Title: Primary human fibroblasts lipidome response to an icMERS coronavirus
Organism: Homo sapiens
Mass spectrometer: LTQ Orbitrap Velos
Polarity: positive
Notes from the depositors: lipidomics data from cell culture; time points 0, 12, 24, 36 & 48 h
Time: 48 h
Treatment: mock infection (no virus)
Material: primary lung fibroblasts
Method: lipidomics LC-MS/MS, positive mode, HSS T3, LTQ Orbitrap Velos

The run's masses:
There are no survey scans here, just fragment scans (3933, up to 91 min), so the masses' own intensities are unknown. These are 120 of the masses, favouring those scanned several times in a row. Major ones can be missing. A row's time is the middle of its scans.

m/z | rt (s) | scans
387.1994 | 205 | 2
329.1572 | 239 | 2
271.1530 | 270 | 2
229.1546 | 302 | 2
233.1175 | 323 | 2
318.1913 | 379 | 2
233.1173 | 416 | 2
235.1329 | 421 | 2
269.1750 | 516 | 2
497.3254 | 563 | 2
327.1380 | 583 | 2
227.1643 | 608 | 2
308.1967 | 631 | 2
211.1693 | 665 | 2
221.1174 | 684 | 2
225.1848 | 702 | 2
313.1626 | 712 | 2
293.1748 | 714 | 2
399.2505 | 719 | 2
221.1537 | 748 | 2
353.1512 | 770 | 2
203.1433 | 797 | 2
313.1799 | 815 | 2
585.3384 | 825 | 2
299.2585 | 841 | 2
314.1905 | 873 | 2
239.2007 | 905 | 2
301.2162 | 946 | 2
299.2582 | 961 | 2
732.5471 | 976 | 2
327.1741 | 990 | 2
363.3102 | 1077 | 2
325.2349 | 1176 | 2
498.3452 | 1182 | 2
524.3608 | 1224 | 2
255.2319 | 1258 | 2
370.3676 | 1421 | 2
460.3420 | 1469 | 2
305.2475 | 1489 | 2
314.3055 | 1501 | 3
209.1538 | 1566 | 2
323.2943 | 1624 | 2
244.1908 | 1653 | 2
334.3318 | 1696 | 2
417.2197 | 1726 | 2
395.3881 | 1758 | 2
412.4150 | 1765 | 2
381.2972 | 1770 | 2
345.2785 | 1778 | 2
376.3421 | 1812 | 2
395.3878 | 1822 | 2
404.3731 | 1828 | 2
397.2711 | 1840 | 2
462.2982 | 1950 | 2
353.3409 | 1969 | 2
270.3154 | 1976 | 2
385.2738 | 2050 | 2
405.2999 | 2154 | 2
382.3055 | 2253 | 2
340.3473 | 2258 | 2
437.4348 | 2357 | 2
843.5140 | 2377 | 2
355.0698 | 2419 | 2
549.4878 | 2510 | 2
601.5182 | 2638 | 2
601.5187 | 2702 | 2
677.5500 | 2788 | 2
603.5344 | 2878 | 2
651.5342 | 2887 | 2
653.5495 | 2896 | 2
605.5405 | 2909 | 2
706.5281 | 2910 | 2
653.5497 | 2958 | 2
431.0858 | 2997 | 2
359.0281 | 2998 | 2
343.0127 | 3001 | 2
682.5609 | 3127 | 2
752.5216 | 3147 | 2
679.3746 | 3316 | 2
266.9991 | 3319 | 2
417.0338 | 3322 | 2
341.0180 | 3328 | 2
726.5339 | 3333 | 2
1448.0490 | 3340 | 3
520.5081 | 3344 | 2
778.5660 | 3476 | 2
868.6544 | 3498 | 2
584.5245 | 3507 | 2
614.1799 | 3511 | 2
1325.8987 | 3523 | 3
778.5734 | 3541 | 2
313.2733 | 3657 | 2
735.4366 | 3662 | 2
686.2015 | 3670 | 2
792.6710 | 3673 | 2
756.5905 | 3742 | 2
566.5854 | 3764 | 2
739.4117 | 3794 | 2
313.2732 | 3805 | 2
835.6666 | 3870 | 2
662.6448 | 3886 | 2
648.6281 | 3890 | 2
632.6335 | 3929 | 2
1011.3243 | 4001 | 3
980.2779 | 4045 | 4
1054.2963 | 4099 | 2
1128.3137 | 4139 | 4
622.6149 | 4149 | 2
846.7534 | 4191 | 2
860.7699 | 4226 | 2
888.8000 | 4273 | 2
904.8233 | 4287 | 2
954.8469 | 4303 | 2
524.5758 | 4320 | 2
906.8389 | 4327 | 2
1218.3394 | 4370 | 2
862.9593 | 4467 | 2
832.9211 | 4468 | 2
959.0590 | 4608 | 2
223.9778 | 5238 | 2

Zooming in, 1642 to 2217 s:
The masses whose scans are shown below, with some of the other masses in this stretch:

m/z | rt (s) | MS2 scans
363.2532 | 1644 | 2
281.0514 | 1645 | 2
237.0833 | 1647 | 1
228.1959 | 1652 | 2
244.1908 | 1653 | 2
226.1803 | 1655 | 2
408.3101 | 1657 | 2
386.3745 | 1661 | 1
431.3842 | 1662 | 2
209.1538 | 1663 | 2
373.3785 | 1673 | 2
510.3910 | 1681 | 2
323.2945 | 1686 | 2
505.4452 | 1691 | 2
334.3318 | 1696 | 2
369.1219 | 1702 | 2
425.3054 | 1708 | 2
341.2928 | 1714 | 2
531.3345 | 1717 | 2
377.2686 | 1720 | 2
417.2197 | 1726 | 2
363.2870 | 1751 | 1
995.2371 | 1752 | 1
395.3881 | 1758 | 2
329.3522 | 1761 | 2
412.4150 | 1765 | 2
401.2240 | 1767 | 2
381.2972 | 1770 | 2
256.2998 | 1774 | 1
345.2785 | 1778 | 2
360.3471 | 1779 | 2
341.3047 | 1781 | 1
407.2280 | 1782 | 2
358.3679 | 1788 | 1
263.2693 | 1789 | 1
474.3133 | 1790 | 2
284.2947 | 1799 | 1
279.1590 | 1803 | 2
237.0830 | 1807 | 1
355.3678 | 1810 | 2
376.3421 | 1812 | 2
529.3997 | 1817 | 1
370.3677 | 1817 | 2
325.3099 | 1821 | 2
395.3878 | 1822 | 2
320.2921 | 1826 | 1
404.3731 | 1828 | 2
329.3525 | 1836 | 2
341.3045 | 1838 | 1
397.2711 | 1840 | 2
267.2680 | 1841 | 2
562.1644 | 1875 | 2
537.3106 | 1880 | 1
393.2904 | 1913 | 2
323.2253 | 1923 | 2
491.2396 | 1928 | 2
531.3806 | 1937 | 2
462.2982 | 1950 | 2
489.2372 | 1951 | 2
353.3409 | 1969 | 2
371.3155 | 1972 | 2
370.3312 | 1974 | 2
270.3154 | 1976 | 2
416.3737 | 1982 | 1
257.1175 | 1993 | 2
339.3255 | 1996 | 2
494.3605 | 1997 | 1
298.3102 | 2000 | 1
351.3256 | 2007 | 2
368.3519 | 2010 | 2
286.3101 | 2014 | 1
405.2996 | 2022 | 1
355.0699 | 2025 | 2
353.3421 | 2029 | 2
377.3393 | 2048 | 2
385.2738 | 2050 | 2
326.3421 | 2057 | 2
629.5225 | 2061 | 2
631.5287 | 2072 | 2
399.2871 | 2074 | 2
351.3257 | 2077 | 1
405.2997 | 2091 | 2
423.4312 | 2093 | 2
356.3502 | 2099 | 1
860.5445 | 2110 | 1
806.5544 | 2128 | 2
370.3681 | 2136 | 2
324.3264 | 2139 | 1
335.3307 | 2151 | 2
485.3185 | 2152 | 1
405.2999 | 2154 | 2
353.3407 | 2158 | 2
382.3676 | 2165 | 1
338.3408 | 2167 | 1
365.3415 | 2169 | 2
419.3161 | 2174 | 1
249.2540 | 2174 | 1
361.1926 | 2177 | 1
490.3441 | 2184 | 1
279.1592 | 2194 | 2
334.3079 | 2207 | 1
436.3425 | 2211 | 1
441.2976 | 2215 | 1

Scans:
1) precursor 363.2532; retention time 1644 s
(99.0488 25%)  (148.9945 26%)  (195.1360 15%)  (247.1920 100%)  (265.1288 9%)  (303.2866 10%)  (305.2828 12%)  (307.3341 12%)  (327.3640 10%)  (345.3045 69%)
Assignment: Composition C22H35O4+; not identified further. A better scan would help confirm this. Much of the strong signal is not assigned to this ion.

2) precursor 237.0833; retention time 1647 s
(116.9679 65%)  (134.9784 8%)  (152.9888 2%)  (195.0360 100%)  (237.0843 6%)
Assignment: Likely inorganic or metal-containing ion. Estimated probability 0.93.

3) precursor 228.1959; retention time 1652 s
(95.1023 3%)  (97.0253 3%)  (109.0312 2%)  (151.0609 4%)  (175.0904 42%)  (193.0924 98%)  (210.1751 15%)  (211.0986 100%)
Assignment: Composition C13H26NO2+; not identified further. A better scan would help confirm this. Much of the strong signal is not assigned to this ion.

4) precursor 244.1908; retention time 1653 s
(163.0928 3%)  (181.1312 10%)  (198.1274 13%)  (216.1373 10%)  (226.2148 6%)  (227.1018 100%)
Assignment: Composition C13H26NO3+; not identified further. A better scan would help confirm this. Much of the strong signal is not assigned to this ion.

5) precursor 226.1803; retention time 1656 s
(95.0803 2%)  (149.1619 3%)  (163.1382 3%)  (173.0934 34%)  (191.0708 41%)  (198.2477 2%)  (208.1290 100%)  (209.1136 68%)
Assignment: Composition C13H24NO2+; not identified further. A better scan would help confirm this. Much of the strong signal is not assigned to this ion.

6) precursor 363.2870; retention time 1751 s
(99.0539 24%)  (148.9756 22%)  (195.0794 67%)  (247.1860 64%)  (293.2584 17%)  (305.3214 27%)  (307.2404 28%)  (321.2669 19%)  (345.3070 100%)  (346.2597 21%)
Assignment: Precursor loses NH3 to 346.2597.

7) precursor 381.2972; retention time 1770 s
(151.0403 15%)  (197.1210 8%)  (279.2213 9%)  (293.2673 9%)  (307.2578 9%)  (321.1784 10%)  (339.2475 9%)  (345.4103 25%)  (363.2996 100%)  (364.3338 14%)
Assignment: Best ion formula, uncertain: C21H42NaO4+. A better scan would help confirm this. Much of the strong signal is not assigned to this ion.

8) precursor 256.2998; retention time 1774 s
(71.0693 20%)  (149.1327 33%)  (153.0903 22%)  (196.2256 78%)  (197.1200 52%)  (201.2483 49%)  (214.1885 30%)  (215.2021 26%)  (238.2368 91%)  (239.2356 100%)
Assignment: Best ion formula, uncertain: C17H38N+. Much of the strong signal is not assigned to this ion.

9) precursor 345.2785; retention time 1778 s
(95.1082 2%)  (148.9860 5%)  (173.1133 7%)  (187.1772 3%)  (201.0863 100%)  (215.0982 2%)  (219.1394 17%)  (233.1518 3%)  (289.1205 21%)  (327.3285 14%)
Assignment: Composition C23H37O2+; not identified further. A better scan would help confirm this. Much of the strong signal is not assigned to this ion.

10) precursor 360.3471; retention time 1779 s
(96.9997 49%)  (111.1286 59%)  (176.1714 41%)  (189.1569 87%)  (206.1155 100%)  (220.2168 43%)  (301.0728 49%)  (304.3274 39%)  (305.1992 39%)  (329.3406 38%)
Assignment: Best ion formula, uncertain: C21H46NO3+.

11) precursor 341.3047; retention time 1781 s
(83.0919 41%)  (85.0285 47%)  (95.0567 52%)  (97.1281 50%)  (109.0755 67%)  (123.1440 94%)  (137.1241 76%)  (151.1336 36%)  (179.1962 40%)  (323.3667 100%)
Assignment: Composition C21H41O3+; not identified further. A better scan would help confirm this. Much of the strong signal is not assigned to this ion.

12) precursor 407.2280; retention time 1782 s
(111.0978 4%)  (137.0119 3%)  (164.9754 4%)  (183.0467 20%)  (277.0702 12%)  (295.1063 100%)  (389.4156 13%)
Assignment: Composition C20H39O4S2+; not identified further. A better scan would help confirm this. Much of the strong signal is not assigned to this ion.

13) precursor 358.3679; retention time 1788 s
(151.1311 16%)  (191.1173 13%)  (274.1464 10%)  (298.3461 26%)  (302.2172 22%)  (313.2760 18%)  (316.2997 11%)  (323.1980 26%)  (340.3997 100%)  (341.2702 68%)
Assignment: Best ion formula, uncertain: C22H48NO2+.

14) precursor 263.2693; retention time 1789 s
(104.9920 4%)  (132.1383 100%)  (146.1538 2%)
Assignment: Best ion formula, uncertain: C14H35N2O2+. Estimated probability 0.74.
Peaks: 132.1383 C7H18NO+ (loss of C7H17NO)

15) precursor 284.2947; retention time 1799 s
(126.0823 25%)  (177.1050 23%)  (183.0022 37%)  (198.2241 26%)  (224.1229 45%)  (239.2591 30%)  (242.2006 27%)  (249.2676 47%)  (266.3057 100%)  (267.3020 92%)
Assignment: Best ion formula, uncertain: C18H38NO+. Much of the strong signal is not assigned to this ion.

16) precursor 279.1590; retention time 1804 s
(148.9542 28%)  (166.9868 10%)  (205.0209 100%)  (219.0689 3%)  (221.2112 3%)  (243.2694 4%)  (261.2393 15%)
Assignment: Composition C16H23O4+; not identified further. A better scan would help confirm this. Much of the strong signal is not assigned to this ion.

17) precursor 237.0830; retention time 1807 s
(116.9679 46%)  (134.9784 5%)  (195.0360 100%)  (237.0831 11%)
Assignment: Likely inorganic or metal-containing ion. Estimated probability 0.93.

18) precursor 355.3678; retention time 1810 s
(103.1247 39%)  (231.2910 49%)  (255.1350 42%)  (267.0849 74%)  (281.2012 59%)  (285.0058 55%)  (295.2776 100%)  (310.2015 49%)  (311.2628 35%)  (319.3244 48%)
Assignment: Likely siloxane background ion. A better scan would help confirm this. Estimated probability 0.93.

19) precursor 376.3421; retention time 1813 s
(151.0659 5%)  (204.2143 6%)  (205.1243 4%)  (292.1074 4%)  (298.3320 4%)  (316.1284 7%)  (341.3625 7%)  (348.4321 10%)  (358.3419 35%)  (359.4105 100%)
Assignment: Best ion formula, uncertain: C21H46NO4+. A better scan would help confirm this. Much of the strong signal is not assigned to this ion.

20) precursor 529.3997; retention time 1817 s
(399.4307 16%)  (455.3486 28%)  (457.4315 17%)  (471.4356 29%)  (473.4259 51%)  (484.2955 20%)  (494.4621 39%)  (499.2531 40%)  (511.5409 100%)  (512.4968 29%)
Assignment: Best ion formula, uncertain: C32H53N2O4+. A better scan would help confirm this. Much of the strong signal is not assigned to this ion.

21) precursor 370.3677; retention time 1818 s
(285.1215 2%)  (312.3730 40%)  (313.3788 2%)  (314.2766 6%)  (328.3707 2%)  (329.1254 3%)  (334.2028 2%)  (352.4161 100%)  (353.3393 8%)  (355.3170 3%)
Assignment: Best ion formula, uncertain: C23H48NO2+. Much of the strong signal is not assigned to this ion.

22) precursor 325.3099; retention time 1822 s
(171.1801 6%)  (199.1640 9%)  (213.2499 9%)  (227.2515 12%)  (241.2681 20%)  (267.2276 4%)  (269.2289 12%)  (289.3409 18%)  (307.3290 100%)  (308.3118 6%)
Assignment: Composition C21H41O2+; not identified further. A better scan would help confirm this. Much of the strong signal is not assigned to this ion.

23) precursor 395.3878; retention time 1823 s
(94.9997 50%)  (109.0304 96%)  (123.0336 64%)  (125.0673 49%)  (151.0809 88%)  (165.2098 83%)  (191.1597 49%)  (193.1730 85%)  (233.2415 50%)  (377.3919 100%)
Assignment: Composition C26H51O2+; not identified further. A better scan would help confirm this. Much of the strong signal is not assigned to this ion.

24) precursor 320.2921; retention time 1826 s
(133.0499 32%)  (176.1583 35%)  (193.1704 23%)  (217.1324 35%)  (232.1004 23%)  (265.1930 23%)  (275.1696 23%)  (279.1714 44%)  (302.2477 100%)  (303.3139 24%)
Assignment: Best ion formula, uncertain: C19H39NNaO+. This ion alone may not settle the call. Much of the strong signal is not assigned to this ion.

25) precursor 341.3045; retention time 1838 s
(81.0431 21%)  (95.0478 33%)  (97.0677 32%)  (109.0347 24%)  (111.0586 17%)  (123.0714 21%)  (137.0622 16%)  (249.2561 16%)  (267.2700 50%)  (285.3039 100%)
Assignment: Best ion formula, uncertain: C21H41O3+. A better scan would help confirm this. Much of the strong signal is not assigned to this ion.

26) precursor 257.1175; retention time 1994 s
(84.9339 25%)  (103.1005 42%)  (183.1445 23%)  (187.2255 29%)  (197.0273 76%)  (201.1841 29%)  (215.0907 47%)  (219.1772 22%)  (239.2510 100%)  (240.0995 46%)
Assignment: Best ion formula, uncertain: C16H17O3+. A better scan would help confirm this. Much of the strong signal is not assigned to this ion.

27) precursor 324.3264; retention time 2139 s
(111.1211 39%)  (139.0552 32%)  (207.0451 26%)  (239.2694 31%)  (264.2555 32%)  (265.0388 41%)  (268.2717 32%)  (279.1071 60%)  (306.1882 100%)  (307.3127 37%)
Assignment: Best ion formula, uncertain: C21H42NO+. A better scan would help confirm this.

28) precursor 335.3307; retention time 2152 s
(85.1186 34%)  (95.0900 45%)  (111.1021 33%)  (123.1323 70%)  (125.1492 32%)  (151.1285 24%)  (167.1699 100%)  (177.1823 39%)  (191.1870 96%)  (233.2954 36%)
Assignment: Composition C23H43O+; not identified further. A better scan would help confirm this. Much of the strong signal is not assigned to this ion.

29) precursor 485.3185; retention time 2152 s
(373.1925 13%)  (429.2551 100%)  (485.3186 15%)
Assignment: Best ion formula, uncertain: C30H46O3P+. Estimated probability 0.60.
Peaks: 485.3186 precursor; 429.2551 C26H38O3P+ (loss of C4H8); 373.1925 C22H30O3P+ (loss of C8H16)

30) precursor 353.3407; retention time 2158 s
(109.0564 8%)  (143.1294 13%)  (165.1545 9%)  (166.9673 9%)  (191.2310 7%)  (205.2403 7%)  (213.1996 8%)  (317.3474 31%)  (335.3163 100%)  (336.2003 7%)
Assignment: Composition C23H45O2+; not identified further. A better scan would help confirm this. Much of the strong signal is not assigned to this ion.

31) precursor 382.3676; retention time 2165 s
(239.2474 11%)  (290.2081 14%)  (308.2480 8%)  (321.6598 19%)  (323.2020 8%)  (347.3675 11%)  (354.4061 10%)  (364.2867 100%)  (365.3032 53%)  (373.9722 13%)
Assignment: Best ion formula, uncertain: C24H48NO2+. A better scan would help confirm this. Much of the strong signal is not assigned to this ion.

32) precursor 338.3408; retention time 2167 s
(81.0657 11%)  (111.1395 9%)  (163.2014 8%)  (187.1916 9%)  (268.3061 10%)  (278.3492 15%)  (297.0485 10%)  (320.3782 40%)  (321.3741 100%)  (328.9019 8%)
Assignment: Best ion formula, uncertain: C22H44NO+. A better scan would help confirm this.

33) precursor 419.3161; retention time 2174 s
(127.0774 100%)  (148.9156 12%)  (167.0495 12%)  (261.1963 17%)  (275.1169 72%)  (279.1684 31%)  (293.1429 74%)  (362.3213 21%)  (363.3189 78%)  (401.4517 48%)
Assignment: Best ion formula, uncertain: C26H43O4+. A better scan would help confirm this. Much of the strong signal is not assigned to this ion.

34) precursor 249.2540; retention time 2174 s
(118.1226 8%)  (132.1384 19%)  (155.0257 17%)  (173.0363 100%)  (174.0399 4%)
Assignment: Low-mass fragments fit 132.1384 C7H18NO+, 118.1226 C6H16NO+.

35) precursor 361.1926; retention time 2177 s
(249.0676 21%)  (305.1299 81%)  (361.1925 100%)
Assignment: Best ion formula, uncertain: C21H30O3P+. Estimated probability 0.63. Class: Benzene and substituted derivatives.
Peaks: 361.1925 precursor; 305.1299 C17H22O3P+ (loss of C4H8); 249.0676 C13H14O3P+ (loss of C8H16)
Ranked candidates for C21H29O3P [M+H]+: CC(C)(C)c1ccc(OP(C)(=O)Oc2ccc(C(C)(C)C)cc2)cc1 12%; CC(C)(C)c1ccccc1OP(C)(=O)Oc1ccccc1C(C)(C)C (in silico) 3%; something else 85%

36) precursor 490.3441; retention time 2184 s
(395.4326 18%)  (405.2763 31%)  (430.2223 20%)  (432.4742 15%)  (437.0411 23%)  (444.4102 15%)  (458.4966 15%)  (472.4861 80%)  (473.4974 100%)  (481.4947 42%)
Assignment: Best ion formula, uncertain: C29H49NO3P+. This ion alone may not settle the call. Much of the strong signal is not assigned to this ion.

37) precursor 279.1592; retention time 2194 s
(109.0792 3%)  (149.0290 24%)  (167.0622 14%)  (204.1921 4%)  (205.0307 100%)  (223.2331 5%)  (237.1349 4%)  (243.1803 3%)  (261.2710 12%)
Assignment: Composition C16H23O4+; not identified further. A better scan would help confirm this. Much of the strong signal is not assigned to this ion.

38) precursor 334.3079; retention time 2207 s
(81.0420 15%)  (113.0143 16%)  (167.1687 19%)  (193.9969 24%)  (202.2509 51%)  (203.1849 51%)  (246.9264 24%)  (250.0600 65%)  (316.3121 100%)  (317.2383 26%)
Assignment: Unknown.

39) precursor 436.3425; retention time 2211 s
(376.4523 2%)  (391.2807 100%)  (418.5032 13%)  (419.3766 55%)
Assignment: Best ion formula, uncertain: C26H46NO4+. This ion alone may not settle the call.

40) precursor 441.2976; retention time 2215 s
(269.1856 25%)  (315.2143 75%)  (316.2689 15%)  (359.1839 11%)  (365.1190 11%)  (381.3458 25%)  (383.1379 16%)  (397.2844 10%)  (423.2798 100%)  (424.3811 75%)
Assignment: Best ion formula, uncertain: C26H42NaO4+. This ion alone may not settle the call.

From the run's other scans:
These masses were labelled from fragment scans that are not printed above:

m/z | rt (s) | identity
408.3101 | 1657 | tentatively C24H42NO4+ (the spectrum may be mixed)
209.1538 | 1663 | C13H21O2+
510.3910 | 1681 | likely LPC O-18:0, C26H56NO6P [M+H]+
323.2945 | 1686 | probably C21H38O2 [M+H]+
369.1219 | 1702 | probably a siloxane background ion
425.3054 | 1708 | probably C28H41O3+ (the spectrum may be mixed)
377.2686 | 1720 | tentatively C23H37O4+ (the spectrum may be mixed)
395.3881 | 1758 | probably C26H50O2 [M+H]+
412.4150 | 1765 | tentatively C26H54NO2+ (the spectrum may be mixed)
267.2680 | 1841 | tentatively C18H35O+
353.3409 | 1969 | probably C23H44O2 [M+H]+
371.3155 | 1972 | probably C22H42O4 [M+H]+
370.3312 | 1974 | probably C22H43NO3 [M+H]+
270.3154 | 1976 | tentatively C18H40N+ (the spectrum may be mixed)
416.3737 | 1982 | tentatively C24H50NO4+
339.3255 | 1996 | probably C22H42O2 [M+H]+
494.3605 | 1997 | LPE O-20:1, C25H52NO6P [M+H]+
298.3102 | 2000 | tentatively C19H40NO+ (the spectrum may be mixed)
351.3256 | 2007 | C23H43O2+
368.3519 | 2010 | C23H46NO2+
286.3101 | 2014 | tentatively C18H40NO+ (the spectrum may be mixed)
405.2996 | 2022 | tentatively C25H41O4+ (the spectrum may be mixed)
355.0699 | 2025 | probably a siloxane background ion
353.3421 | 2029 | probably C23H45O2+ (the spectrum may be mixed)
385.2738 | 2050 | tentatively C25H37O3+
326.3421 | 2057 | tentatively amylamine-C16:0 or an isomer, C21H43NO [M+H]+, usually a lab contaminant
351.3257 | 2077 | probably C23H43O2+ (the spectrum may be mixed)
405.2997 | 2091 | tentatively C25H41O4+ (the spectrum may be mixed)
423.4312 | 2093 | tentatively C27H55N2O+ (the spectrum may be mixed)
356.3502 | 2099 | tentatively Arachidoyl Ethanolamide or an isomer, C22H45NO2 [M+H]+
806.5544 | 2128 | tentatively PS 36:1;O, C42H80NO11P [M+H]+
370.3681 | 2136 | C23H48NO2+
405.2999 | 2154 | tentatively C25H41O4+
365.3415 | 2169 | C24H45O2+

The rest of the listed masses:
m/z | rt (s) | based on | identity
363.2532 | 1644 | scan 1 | probably C22H35O4+ (the spectrum may be mixed)
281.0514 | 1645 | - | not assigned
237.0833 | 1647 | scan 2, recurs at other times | probably an inorganic or metal-containing ion (perhaps background, or a peak's tail)
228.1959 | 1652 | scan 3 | probably C13H26NO2+ (the spectrum may be mixed)
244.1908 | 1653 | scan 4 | probably C13H26NO3+ (the spectrum may be mixed)
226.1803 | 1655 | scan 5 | probably C13H24NO2+ (the spectrum may be mixed)
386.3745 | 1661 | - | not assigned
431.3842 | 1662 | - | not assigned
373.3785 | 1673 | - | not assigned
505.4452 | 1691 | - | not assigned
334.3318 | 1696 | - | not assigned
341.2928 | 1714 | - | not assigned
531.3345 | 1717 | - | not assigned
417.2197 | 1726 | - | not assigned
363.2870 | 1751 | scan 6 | not assigned
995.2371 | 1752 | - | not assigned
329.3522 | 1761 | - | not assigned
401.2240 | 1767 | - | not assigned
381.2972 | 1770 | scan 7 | tentatively C21H42NaO4+ (the spectrum may be mixed)
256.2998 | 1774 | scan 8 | tentatively C17H38N+ (the spectrum may be mixed)
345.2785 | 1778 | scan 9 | probably C23H37O2+ (the spectrum may be mixed)
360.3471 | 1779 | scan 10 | tentatively C21H46NO3+
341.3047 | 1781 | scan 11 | probably C21H41O3+ (the spectrum may be mixed)
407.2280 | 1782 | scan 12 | probably C20H39O4S2+ (the spectrum may be mixed)
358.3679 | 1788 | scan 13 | tentatively C22H48NO2+
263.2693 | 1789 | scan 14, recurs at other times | tentatively C14H35N2O2+ (perhaps background, or a peak's tail)
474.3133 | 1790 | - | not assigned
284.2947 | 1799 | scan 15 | tentatively C18H38NO+ (the spectrum may be mixed)
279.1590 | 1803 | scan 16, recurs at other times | probably C16H23O4+ (the spectrum may be mixed) (perhaps background, or a peak's tail)
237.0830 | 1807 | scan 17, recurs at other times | probably an inorganic or metal-containing ion (perhaps background, or a peak's tail)
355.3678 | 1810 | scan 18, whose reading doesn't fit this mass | not assigned
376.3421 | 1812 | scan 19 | tentatively C21H46NO4+ (the spectrum may be mixed)
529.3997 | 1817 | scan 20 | tentatively C32H53N2O4+ (the spectrum may be mixed)
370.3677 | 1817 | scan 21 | tentatively C23H48NO2+ (the spectrum may be mixed)
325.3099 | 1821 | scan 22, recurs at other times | probably C21H41O2+ (the spectrum may be mixed) (perhaps background, or a peak's tail)
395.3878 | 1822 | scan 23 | probably C26H51O2+ (the spectrum may be mixed)
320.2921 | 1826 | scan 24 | tentatively C19H39NNaO+ (the spectrum may be mixed)
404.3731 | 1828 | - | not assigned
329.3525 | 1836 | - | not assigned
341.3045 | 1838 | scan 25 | tentatively C21H41O3+ (the spectrum may be mixed)
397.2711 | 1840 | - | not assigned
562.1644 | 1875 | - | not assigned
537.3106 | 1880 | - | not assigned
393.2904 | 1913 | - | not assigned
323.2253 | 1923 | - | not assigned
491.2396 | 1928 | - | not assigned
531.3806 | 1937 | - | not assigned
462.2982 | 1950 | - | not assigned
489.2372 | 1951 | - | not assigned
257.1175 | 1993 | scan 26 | tentatively C16H17O3+ (the spectrum may be mixed)
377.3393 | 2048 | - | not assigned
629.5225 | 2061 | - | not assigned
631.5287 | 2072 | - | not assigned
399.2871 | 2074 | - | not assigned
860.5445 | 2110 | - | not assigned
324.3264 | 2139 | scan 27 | tentatively C21H42NO+
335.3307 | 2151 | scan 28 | probably C23H43O+ (the spectrum may be mixed)
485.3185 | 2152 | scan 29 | tentatively C30H46O3P+
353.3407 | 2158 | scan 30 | probably C23H45O2+ (the spectrum may be mixed)
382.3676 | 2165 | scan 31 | tentatively C24H48NO2+ (the spectrum may be mixed)
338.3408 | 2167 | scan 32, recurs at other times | tentatively C22H44NO+ (perhaps background, or a peak's tail)
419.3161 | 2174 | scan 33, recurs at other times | tentatively C26H43O4+ (the spectrum may be mixed) (perhaps background, or a peak's tail)
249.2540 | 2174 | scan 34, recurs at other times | not assigned (perhaps background, or a peak's tail)
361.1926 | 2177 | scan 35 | tentatively C21H30O3P+
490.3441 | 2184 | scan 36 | tentatively C29H49NO3P+ (the spectrum may be mixed)
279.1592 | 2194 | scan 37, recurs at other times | probably C16H23O4+ (the spectrum may be mixed) (perhaps background, or a peak's tail)
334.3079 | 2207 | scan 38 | not assigned
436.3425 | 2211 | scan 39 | tentatively C26H46NO4+
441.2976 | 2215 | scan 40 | tentatively C26H42NaO4+